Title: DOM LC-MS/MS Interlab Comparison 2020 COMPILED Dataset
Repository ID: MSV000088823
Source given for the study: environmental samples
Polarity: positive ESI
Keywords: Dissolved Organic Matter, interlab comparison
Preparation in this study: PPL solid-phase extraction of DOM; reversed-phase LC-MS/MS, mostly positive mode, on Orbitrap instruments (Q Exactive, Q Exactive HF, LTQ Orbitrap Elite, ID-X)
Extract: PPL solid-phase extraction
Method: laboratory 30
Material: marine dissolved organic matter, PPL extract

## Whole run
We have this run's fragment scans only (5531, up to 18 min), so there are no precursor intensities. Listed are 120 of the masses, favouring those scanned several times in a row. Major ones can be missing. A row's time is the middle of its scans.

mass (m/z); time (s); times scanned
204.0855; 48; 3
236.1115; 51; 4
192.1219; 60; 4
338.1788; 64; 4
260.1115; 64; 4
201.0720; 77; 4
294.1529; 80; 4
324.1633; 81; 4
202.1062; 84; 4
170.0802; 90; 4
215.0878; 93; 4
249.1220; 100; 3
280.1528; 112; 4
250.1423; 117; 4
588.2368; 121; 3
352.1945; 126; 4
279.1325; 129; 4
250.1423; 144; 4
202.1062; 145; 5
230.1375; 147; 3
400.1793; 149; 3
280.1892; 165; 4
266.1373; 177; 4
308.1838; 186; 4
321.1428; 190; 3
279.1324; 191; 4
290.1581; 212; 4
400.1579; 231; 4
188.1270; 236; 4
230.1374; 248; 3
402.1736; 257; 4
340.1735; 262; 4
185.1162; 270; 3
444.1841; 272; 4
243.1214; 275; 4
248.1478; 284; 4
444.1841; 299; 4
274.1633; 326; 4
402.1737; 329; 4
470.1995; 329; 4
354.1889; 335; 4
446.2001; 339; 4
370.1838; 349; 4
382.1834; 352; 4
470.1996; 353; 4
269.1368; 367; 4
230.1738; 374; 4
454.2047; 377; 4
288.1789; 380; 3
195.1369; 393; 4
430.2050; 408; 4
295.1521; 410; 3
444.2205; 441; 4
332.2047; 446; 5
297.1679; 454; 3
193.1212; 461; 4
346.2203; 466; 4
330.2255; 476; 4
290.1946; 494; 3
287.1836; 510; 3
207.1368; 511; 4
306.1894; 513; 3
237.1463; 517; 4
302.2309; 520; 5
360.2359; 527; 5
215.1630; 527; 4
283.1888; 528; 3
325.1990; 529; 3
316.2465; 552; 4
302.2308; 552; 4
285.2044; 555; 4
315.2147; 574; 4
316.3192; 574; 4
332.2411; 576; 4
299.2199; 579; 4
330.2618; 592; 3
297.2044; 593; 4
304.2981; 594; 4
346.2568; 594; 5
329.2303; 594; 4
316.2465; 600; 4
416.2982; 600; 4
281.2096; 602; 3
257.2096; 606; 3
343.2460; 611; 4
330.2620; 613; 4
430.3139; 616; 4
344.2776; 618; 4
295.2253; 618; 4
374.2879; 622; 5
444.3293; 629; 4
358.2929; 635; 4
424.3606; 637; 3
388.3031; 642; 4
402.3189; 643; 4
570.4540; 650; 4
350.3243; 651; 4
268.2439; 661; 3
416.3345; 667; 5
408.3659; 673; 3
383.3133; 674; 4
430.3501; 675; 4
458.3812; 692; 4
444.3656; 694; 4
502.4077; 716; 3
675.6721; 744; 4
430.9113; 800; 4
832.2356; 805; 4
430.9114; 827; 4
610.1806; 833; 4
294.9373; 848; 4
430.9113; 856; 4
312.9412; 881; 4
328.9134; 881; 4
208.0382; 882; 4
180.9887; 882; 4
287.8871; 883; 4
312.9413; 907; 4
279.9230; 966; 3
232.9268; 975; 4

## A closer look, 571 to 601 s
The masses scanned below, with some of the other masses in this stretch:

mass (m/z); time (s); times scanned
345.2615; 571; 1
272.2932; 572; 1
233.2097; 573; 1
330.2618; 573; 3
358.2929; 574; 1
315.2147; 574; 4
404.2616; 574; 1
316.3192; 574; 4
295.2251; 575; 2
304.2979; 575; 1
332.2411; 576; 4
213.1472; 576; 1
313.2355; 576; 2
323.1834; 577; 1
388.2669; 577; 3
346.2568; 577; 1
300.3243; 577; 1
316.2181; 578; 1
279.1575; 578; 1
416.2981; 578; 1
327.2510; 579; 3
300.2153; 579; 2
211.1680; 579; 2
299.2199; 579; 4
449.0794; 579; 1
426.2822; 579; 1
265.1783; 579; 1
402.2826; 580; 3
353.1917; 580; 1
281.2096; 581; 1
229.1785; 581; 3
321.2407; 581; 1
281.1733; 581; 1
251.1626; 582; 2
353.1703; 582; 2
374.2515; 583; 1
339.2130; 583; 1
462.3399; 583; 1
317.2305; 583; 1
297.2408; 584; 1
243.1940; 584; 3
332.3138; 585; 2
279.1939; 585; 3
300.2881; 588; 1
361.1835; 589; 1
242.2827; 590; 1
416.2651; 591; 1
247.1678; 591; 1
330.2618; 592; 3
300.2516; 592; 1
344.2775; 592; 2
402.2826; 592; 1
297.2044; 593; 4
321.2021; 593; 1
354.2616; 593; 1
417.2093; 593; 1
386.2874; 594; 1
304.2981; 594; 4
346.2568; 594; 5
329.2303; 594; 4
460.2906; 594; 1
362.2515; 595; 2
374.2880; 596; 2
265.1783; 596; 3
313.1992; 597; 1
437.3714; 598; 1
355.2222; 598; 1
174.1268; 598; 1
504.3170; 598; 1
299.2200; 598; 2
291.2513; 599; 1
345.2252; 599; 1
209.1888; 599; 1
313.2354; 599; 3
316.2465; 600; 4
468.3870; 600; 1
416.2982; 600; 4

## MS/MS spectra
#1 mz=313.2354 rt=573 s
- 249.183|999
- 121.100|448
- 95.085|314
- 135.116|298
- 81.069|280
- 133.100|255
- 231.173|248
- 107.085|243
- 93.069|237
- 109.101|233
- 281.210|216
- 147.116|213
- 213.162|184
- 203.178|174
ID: Tentatively dimethyl (E)-hexadec-7-enedioate, COC(=O)CCCCCC=CCCCCCCCC(=O)OC or a related isomer (C18H32O4, [M+H]+). Confidence 0.51.
Annotated peaks:
m/z 81.069 C6H9+
m/z 93.069 C7H9+
m/z 95.085 C7H11+
m/z 107.085 C8H11+
m/z 109.101 C8H13+
m/z 121.100 C9H13+
m/z 133.100 C10H13+
m/z 135.116 C10H15+
m/z 147.116 C11H15+
m/z 203.178 C15H23+
m/z 213.162 C16H21+
m/z 231.173 C16H23O+
m/z 249.183 C16H25O2+
m/z 281.210 C17H29O3+
Possible structures for C18H32O4 [M+H]+ (probability):
dimethyl (E)-hexadec-7-enedioate, COC(=O)CCCCCC=CCCCCCCCC(=O)OC 0.35
not listed 0.65

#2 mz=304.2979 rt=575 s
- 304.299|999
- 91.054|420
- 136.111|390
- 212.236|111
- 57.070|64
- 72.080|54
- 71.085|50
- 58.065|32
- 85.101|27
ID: C21H38N+; most likely C21H38N as [M]+. No structure assigned. Confidence 0.87.
Annotated peaks:
m/z 57.070 C4H9+
m/z 58.065 C3H8N+
m/z 71.085 C5H11+
m/z 72.080 C4H10N+
m/z 85.101 C6H13+
m/z 91.054 C7H7+
m/z 136.111 C9H14N+
m/z 212.236 C14H30N+
m/z 304.299 C21H38N+ (precursor)

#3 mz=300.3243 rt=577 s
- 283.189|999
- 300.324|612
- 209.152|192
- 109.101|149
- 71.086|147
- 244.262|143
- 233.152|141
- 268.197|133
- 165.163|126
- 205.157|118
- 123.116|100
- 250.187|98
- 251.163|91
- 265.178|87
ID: Tentative composition C19H42NO+. This spectrum alone may not be enough to confirm it. Much of the strong signal is not assigned to this ion.

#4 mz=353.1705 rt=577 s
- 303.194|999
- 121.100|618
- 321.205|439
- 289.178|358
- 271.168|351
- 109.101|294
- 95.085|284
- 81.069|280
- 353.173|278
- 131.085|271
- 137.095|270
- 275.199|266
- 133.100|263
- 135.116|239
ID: C17H30KO5+; most likely C17H30O5 as [M+K]+. No structure assigned. Another ion of the same compound would help confirm this. Confidence 0.87.
Annotated peaks:
m/z 81.069 C6H9+
m/z 95.085 C7H11+
m/z 109.101 C8H13+
m/z 121.100 C9H13+
m/z 131.085 C10H11+
m/z 133.100 C10H13+
m/z 135.116 C10H15+
m/z 137.095 C9H13O+
m/z 353.173 C17H30KO5+ (precursor)

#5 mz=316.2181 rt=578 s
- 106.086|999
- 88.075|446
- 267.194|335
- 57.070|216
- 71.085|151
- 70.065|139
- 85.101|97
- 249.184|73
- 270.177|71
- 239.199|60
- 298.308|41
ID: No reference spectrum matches. Formula: undetermined. By mass alone: 106.086 C4H12NO2+, 88.075 C4H10NO+, 85.101 C6H13+, 71.085 C5H11+, 70.065 C4H8N+, 57.070 C4H9+.

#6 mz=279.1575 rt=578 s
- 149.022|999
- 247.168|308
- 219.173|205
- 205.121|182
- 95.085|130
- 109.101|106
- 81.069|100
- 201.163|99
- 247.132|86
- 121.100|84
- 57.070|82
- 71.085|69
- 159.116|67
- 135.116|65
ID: C16H23O4+; most likely C16H22O4 as [M+H]+. No structure assigned. Confidence 1.00.
Annotated peaks:
m/z 57.070 C4H9+
m/z 71.085 C5H11+
m/z 81.069 C6H9+
m/z 95.085 C7H11+
m/z 109.101 C8H13+
m/z 121.100 C9H13+
m/z 135.116 C10H15+
m/z 149.022 C8H5O3+
m/z 159.116 C12H15+
m/z 201.163 C15H21+
m/z 205.121 C13H17O2+
m/z 247.132 C15H19O3+

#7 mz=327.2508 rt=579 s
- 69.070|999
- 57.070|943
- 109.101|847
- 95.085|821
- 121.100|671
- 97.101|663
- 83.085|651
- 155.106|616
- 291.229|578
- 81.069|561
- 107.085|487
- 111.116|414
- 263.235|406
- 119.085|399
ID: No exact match. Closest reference: FA 18:2 ([M+H]+ 281.2475), shifted by +46.0055 (+CH2O2). (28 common, 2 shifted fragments) So [M+H]+ of C19H34O4. The formula is firmer than the structure.
Annotated peaks:
m/z 57.070 C4H9+
m/z 69.070 C5H9+
m/z 81.069 C6H9+
m/z 83.085 C6H11+
m/z 95.085 C7H11+
m/z 97.101 C7H13+
m/z 107.085 C8H11+
m/z 109.101 C8H13+
m/z 111.116 C8H15+
m/z 119.085 C9H11+
m/z 121.100 C9H13+
m/z 155.106 C9H15O2+
m/z 263.235 C18H31O+
m/z 291.229 C19H31O2+

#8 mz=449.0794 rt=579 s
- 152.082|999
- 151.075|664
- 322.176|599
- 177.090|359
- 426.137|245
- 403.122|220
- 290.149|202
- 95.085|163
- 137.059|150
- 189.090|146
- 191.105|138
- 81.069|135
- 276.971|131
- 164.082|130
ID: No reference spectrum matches. Formula: undetermined. By mass alone: 151.075 C9H11O2+, 137.059 C8H9O2+, 95.085 C7H11+, 81.069 C6H9+.

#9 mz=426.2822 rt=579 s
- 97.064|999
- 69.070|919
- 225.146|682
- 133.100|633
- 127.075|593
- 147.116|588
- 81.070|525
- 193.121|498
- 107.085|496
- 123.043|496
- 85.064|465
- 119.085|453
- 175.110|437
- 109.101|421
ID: C23H40NO6+; most likely C23H36O6 as [M+NH4]+. No structure assigned. Confidence 0.94.
Annotated peaks:
m/z 69.070 C5H9+
m/z 81.070 C6H9+
m/z 85.064 C5H9O+
m/z 97.064 C6H9O+
m/z 107.085 C8H11+
m/z 109.101 C8H13+
m/z 119.085 C9H11+
m/z 123.043 C7H7O2+
m/z 127.075 C7H11O2+
m/z 133.100 C10H13+
m/z 147.116 C11H15+
m/z 175.110 C12H15O+
m/z 193.121 C12H17O2+
m/z 225.146 C13H21O3+

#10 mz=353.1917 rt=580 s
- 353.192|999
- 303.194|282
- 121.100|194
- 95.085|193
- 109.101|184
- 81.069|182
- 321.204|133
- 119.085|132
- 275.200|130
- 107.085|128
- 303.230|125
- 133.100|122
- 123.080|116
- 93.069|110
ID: C17H30NaO6+; most likely C17H30O6 as [M+Na]+. No structure assigned. Another ion of the same compound would help confirm this. Confidence 0.77.
Annotated peaks:
m/z 81.069 C6H9+
m/z 93.069 C7H9+
m/z 95.085 C7H11+
m/z 107.085 C8H11+
m/z 109.101 C8H13+
m/z 119.085 C9H11+
m/z 121.100 C9H13+
m/z 123.080 C8H11O+
m/z 133.100 C10H13+
m/z 353.192 C17H30NaO6+ (precursor)

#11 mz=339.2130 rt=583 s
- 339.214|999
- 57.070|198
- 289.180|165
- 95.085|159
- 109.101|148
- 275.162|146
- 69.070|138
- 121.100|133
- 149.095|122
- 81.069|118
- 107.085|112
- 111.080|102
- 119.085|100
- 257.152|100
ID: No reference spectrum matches. Formula: undetermined. By mass alone: 121.100 C9H13+, 119.085 C9H11+, 111.080 C7H11O+, 109.101 C8H13+, 107.085 C8H11+, 95.085 C7H11+, 81.069 C6H9+, 69.070 C5H9+, 57.070 C4H9+.

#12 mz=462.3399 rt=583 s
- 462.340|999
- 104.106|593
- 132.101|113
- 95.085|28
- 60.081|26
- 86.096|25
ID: Tentatively LDGCC 14:0, CCCCCCCCCCCCCC(=O)OCC(O)COC(OCC[N+](C)(C)C)C(=O)[O-] or a related isomer (C24H47NO7, [M+H]+). Confidence 0.64.
Annotated peaks:
m/z 60.081 C3H10N+
m/z 86.096 C5H12N+
m/z 95.085 C7H11+
m/z 104.106 C5H14NO+
m/z 132.101 C6H14NO2+
m/z 462.340 C24H48NO7+ (precursor)
Possible structures for C24H47NO7 [M+H]+ (probability):
LDGCC 14:0, CCCCCCCCCCCCCC(=O)OCC(O)COC(OCC[N+](C)(C)C)C(=O)[O-] 0.29
not listed 0.71

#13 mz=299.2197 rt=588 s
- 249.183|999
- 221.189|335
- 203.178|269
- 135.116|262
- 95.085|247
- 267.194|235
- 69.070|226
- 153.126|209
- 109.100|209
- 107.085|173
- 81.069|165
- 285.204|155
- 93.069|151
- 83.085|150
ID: A weak lead: FA 16:2;O2 methyl ester, C17H30O4, [M+H]+. Confidence 0.53.
Annotated peaks:
m/z 69.070 C5H9+
m/z 81.069 C6H9+
m/z 83.085 C6H11+
m/z 93.069 C7H9+
m/z 95.085 C7H11+
m/z 107.085 C8H11+
m/z 109.100 C8H13+
m/z 135.116 C10H15+
m/z 153.126 C10H17O+
m/z 203.178 C15H23+
m/z 221.189 C15H25O+
m/z 249.183 C16H25O2+
m/z 267.194 C16H27O3+
m/z 285.204 C16H29O4+

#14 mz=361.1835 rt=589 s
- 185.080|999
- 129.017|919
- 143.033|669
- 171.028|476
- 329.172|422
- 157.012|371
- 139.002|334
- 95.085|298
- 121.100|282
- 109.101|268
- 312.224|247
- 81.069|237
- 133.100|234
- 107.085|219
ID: Tentative composition C17H29O8+. Confidence 0.54.
Annotated peaks:
m/z 81.069 C6H9+
m/z 95.085 C7H11+
m/z 107.085 C8H11+
m/z 109.101 C8H13+
m/z 121.100 C9H13+
m/z 129.017 C5H5O4+
m/z 133.100 C10H13+
m/z 143.033 C6H7O4+
m/z 157.012 C6H5O5+
m/z 171.028 C7H7O5+
m/z 185.080 C9H13O4+

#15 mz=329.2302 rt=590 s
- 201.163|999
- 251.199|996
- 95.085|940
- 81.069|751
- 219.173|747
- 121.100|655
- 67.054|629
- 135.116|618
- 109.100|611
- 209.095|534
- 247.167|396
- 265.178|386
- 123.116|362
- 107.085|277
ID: C18H33O5+; most likely C18H32O5 as [M+H]+. No structure assigned. Confidence 0.90.
Annotated peaks:
m/z 67.054 C5H7+
m/z 81.069 C6H9+
m/z 95.085 C7H11+
m/z 107.085 C8H11+
m/z 109.100 C8H13+
m/z 121.100 C9H13+
m/z 123.116 C9H15+
m/z 135.116 C10H15+
m/z 201.163 C15H21+
m/z 219.173 C15H23O+
m/z 247.167 C16H23O2+
m/z 251.199 C16H27O2+
m/z 265.178 C16H25O3+

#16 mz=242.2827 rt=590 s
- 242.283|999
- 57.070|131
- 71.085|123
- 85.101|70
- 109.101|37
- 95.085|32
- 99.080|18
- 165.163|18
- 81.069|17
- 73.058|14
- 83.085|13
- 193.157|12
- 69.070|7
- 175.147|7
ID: Composition C16H36N+; not identified further. Confidence 1.00. Class: Organonitrogen compounds.
Annotated peaks:
m/z 57.070 C4H9+
m/z 69.070 C5H9+
m/z 71.085 C5H11+
m/z 83.085 C6H11+
m/z 85.101 C6H13+
m/z 242.283 C16H36N+ (precursor)

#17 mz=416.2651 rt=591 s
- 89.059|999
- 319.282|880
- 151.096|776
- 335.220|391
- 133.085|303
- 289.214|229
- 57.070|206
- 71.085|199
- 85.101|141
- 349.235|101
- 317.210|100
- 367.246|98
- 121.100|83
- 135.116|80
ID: Tentatively 2-[2-(2-dodecoxyethoxy)ethoxy]ethyl hydrogen sulfate, CCCCCCCCCCCCOCCOCCOCCOS(=O)(=O)O or a related isomer (C18H38O7S, [M+NH4]+). Confidence 0.51.
Annotated peaks:
m/z 57.070 C4H9+
m/z 71.085 C5H11+
m/z 85.101 C6H13+
m/z 89.059 C4H9O2+
m/z 121.100 C9H13+
m/z 133.085 C6H13O3+
m/z 135.116 C10H15+
m/z 151.096 C6H15O4+
m/z 319.282 C18H39O4+
Possible structures for C18H38O7S [M+NH4]+ (probability):
2-[2-(2-dodecoxyethoxy)ethoxy]ethyl hydrogen sulfate, CCCCCCCCCCCCOCCOCCOCCOS(=O)(=O)O 0.35
not listed 0.65

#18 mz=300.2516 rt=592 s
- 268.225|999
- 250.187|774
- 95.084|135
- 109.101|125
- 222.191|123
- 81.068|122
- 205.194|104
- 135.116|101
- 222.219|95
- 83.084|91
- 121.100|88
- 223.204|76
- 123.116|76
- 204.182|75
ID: C17H34NO3+; most likely C17H33NO3 as [M+H]+. No structure assigned. Confidence 0.85.
Annotated peaks:
m/z 81.068 C6H9+
m/z 109.101 C8H13+
m/z 121.100 C9H13+
m/z 123.116 C9H15+
m/z 135.116 C10H15+
m/z 205.194 C15H25+
m/z 222.219 C15H28N+
m/z 223.204 C15H27O+
m/z 268.225 C16H30NO2+

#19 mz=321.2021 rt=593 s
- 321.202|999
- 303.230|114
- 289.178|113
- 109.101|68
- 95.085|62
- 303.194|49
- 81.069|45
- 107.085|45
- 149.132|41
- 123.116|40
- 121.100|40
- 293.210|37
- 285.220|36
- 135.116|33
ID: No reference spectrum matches. Formula: undetermined. By mass alone: 149.132 C11H17+, 135.116 C10H15+, 123.116 C9H15+, 121.100 C9H13+, 109.101 C8H13+, 107.085 C8H11+, 95.085 C7H11+, 81.069 C6H9+.

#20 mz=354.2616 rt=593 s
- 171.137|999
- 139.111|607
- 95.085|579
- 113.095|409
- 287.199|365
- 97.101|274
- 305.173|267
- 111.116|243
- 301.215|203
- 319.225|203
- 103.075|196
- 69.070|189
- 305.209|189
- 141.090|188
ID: C20H36NO4+; most likely C20H32O4 as [M+NH4]+. No structure assigned. Confidence 0.97.
Annotated peaks:
m/z 69.070 C5H9+
m/z 95.085 C7H11+
m/z 97.101 C7H13+
m/z 103.075 C5H11O2+
m/z 111.116 C8H15+
m/z 113.095 C7H13O+
m/z 139.111 C9H15O+
m/z 141.090 C8H13O2+
m/z 171.137 C10H19O2+
m/z 287.199 C19H27O2+
m/z 301.215 C20H29O2+
m/z 305.209 C19H29O3+
m/z 319.225 C20H31O3+

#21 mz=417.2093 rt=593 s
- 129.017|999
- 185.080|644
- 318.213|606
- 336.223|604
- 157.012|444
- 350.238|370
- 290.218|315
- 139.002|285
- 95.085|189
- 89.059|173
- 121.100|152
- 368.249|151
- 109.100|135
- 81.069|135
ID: Tentative composition C20H33O9+. Confidence 0.55.
Annotated peaks:
m/z 81.069 C6H9+
m/z 89.059 C4H9O2+
m/z 95.085 C7H11+
m/z 109.100 C8H13+
m/z 121.100 C9H13+
m/z 129.017 C5H5O4+
m/z 157.012 C6H5O5+
m/z 185.080 C9H13O4+

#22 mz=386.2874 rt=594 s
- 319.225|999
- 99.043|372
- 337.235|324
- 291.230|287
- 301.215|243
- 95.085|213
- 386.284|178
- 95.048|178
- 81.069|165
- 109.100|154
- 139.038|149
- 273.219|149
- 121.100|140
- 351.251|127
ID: Composition C21H40NO5+; not identified further. Confidence 1.00.
Annotated peaks:
m/z 81.069 C6H9+
m/z 95.048 C6H7O+
m/z 95.085 C7H11+
m/z 99.043 C5H7O2+
m/z 109.100 C8H13+
m/z 121.100 C9H13+
m/z 139.038 C7H7O3+
m/z 273.219 C19H29O+
m/z 291.230 C19H31O2+
m/z 301.215 C20H29O2+
m/z 319.225 C20H31O3+
m/z 337.235 C20H33O4+
m/z 351.251 C21H35O4+
m/z 386.284 C21H40NO5+ (precursor)

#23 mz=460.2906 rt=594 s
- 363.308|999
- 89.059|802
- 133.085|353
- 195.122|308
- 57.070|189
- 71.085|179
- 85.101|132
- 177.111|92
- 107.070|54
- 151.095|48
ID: Tentatively CCCCCCCCCCCCOCCOCCOCCOCCOS(=O)(=O)O or a related isomer (C20H42O8S, [M+NH4]+). Confidence 0.56. Class: Organic sulfuric acids and derivatives.
Annotated peaks:
m/z 57.070 C4H9+
m/z 71.085 C5H11+
m/z 85.101 C6H13+
m/z 89.059 C4H9O2+
m/z 107.070 C4H11O3+
m/z 133.085 C6H13O3+
m/z 151.095 C6H15O4+
m/z 177.111 C8H17O4+
m/z 195.122 C8H19O5+
m/z 363.308 C20H43O5+

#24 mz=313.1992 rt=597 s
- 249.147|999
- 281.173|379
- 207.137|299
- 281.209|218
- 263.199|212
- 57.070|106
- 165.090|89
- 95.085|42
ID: C17H29O5+; most likely C17H28O5 as [M+H]+. No structure assigned. Confidence 0.85.
Annotated peaks:
m/z 57.070 C4H9+
m/z 95.085 C7H11+
m/z 165.090 C10H13O2+
m/z 207.137 C13H19O2+
m/z 249.147 C15H21O3+
m/z 281.173 C16H25O4+

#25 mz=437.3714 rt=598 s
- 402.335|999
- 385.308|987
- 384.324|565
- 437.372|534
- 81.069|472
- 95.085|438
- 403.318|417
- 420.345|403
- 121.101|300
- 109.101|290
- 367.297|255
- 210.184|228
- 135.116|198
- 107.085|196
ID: Composition C26H49N2O3+; not identified further. This scan alone may not settle the call. Confidence 0.90.
Annotated peaks:
m/z 81.069 C6H9+
m/z 95.085 C7H11+
m/z 107.085 C8H11+
m/z 109.101 C8H13+
m/z 121.101 C9H13+
m/z 135.116 C10H15+
m/z 210.184 C13H24NO+
m/z 384.324 C26H42NO+
m/z 402.335 C26H44NO2+
m/z 420.345 C26H46NO3+
m/z 437.372 C26H49N2O3+ (precursor)

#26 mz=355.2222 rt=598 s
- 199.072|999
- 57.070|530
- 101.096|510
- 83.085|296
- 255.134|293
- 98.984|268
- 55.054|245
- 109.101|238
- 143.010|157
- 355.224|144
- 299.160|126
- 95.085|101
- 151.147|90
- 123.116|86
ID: C16H36O6P+; most likely C16H35O6P as [M+H]+. No structure assigned. Confidence 0.90.
Annotated peaks:
m/z 55.054 C4H7+
m/z 57.070 C4H9+
m/z 83.085 C6H11+
m/z 95.085 C7H11+
m/z 98.984 H4O4P+
m/z 101.096 C6H13O+
m/z 109.101 C8H13+
m/z 123.116 C9H15+
m/z 143.010 C2H8O5P+
m/z 151.147 C11H19+
m/z 199.072 C6H16O5P+
m/z 255.134 C10H24O5P+
m/z 299.160 C12H28O6P+
m/z 355.224 C16H36O6P+ (precursor)
Possible structures for C16H35O6P [M+H]+ (probability):
CCCCOCCOP(=O)(OCCCC)OCCOCCCC (in silico) 0.21
not listed 0.79

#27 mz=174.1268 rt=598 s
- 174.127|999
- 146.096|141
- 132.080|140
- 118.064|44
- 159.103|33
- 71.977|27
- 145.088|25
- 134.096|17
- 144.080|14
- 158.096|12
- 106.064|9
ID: [M+H]+ of C12H15N, probably 2,2,4-Trimethyl-1,2-dihydroquinoline, CC1=CC(C)(C)Nc2ccccc21. Confidence 0.84. Class: Quinolines and derivatives.
Annotated peaks:
m/z 106.064 C7H8N+
m/z 118.064 C8H8N+
m/z 132.080 C9H10N+
m/z 134.096 C9H12N+
m/z 144.080 C10H10N+
m/z 145.088 C10H11N+•
m/z 146.096 C10H12N+
m/z 158.096 C11H12N+
m/z 159.103 C11H13N+•
m/z 174.127 C12H16N+ (precursor)
Possible structures for C12H15N [M+H]+ (probability):
2,2,4-Trimethyl-1,2-dihydroquinoline, CC1=CC(C)(C)Nc2ccccc21 0.84
not listed 0.16

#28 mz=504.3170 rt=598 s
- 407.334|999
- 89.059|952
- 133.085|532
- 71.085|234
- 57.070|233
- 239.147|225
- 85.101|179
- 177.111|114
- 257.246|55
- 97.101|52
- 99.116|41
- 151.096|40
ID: [M+NH4]+ of C22H46O9S; probably C12-alkyl-5-ethoxy-sulfate, CCCCCCCCCCCCOCCOCCOCCOCCOCCOS(=O)(=O)O or a near isomer. Confidence 0.73. Class: Organic sulfuric acids and derivatives.
Annotated peaks:
m/z 57.070 C4H9+
m/z 71.085 C5H11+
m/z 85.101 C6H13+
m/z 89.059 C4H9O2+
m/z 97.101 C7H13+
m/z 99.116 C7H15+
m/z 133.085 C6H13O3+
m/z 151.096 C6H15O4+
m/z 177.111 C8H17O4+
m/z 239.147 C10H23O6+
m/z 257.246 C16H33O2+
m/z 407.334 C22H47O6+

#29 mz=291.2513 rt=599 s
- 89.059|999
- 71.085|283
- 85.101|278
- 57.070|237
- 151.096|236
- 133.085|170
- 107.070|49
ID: Tentatively 2-[2-(2-decoxyethoxy)ethoxy]ethanol, CCCCCCCCCCOCCOCCOCCO or a related isomer (C16H34O4, [M+H]+). Confidence 0.54. Class: Organooxygen compounds.
Annotated peaks:
m/z 57.070 C4H9+
m/z 71.085 C5H11+
m/z 85.101 C6H13+
m/z 107.070 C4H11O3+
m/z 151.096 C6H15O4+

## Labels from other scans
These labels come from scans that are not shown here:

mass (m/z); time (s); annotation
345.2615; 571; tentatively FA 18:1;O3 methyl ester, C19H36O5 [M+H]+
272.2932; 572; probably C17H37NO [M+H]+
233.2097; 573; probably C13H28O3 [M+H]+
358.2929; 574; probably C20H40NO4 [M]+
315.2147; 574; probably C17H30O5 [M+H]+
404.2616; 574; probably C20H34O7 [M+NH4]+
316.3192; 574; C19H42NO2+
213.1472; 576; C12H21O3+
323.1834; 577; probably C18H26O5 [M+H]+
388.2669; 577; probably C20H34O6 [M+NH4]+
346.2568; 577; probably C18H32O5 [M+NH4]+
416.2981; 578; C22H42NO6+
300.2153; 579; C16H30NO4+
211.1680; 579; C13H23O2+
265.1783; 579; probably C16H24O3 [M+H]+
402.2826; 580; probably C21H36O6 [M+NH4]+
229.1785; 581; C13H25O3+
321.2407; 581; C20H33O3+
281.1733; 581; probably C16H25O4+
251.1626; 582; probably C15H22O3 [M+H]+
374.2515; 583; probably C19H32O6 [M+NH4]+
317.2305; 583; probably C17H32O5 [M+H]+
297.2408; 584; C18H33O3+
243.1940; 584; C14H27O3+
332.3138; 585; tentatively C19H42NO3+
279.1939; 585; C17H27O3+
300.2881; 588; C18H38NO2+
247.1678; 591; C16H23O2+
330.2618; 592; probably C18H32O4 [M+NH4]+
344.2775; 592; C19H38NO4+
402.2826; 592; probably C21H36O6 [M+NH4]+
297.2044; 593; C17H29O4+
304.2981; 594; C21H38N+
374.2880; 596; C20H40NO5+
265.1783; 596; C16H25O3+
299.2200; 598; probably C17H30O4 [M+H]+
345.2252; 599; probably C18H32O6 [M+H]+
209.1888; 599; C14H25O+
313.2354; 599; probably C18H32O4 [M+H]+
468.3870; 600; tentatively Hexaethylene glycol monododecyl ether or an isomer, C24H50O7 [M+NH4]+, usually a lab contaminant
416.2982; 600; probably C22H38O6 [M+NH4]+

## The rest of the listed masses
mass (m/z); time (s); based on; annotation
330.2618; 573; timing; probably [M+NH4]+ of the molecule that gives 313.2355 (tentatively dimethyl (E)-hexadec-7-enedioate or an isomer)
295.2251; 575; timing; probably [M+H-H2O]+ of the molecule that gives 313.2355 (tentatively dimethyl (E)-hexadec-7-enedioate or an isomer)
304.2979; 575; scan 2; probably C21H38N [M]+
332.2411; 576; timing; probably [M+NH4]+ of the molecule that gives 315.2147 (C17H30O5)
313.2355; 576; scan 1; tentatively dimethyl (E)-hexadec-7-enedioate or an isomer, C18H32O4 [M+H]+
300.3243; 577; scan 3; tentatively C19H42NO+ (the spectrum may be mixed)
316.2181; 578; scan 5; unknown
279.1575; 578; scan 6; probably C16H22O4 [M+H]+
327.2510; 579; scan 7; probably C19H34O4 [M+H]+
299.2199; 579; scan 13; tentatively FA 16:2;O2 methyl ester, C17H30O4 [M+H]+
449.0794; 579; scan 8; unknown
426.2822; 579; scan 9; probably C23H36O6 [M+NH4]+
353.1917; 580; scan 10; probably C17H30O6 [M+Na]+
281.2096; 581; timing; probably [M+H-H2O]+ of the molecule that gives 299.2199 (tentatively FA 16:2;O2 methyl ester)
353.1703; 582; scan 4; probably C17H30O5 [M+K]+
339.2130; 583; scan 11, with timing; probably [M+Na]+ of the molecule that gives 317.2305 (C17H32O5)
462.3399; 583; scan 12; tentatively LDGCC 14:0 or an isomer, C24H47NO7 [M+H]+
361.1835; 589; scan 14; tentatively C17H29O8+
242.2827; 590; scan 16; C16H36N+
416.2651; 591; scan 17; tentatively 2-[2-(2-dodecoxyethoxy)ethoxy]ethyl hydrogen sulfate or an isomer, C18H38O7S [M+NH4]+, usually a lab contaminant
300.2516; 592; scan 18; probably C17H33NO3 [M+H]+
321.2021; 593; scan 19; unknown
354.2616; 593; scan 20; probably C20H32O4 [M+NH4]+
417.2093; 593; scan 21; tentatively C20H33O9+
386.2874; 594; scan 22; C21H40NO5+
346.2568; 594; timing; probably [M+NH4]+ of the molecule that gives 329.2303 (C18H32O5)
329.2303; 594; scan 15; probably C18H32O5 [M+H]+
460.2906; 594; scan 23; tentatively CCCCCCCCCCCCOCCOCCOCCOCCOS(=O)(=O)O or an isomer, C20H42O8S [M+NH4]+, usually a lab contaminant
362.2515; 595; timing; probably [M+NH4]+ of the molecule that gives 345.2252 (C18H32O6)
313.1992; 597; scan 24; probably C17H28O5 [M+H]+
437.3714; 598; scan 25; probably C26H49N2O3+
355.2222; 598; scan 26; probably C16H35O6P [M+H]+
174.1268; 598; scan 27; likely 2,2,4-Trimethyl-1,2-dihydroquinoline, C12H15N [M+H]+, usually a lab contaminant
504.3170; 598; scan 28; likely C12-alkyl-5-ethoxy-sulfate or an isomer, C22H46O9S [M+NH4]+, usually a lab contaminant
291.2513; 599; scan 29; tentatively 2-[2-(2-decoxyethoxy)ethoxy]ethanol or an isomer, C16H34O4 [M+H]+, usually a lab contaminant
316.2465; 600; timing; probably [M+NH4]+ of the molecule that gives 299.2200 (C17H30O4)

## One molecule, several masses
- At 574 s, 2 masses probably come from one molecule, C17H30O5: 315.2147 [M+H]+ and 332.2411 [M+NH4]+.
- At 576 s, 3 masses probably come from one molecule, tentatively dimethyl (E)-hexadec-7-enedioate or an isomer (C18H32O4): 313.2355 [M+H]+, 330.2618 [M+NH4]+ and 295.2251 [M+H-H2O]+.
- At 579 s, 2 masses probably come from one molecule, tentatively FA 16:2;O2 methyl ester (C17H30O4): 299.2199 [M+H]+ and 281.2096 [M+H-H2O]+.
- At 583 s, 2 masses probably come from one molecule, C17H32O5: 317.2305 [M+H]+ and 339.2130 [M+Na]+.
- At 594 s, 2 masses probably come from one molecule, C18H32O5: 329.2303 [M+H]+ and 346.2568 [M+NH4]+.
- At 598 s, 2 masses probably come from one molecule, C17H30O4: 299.2200 [M+H]+ and 316.2465 [M+NH4]+.
- At 599 s, 2 masses probably come from one molecule, C18H32O6: 345.2252 [M+H]+ and 362.2515 [M+NH4]+.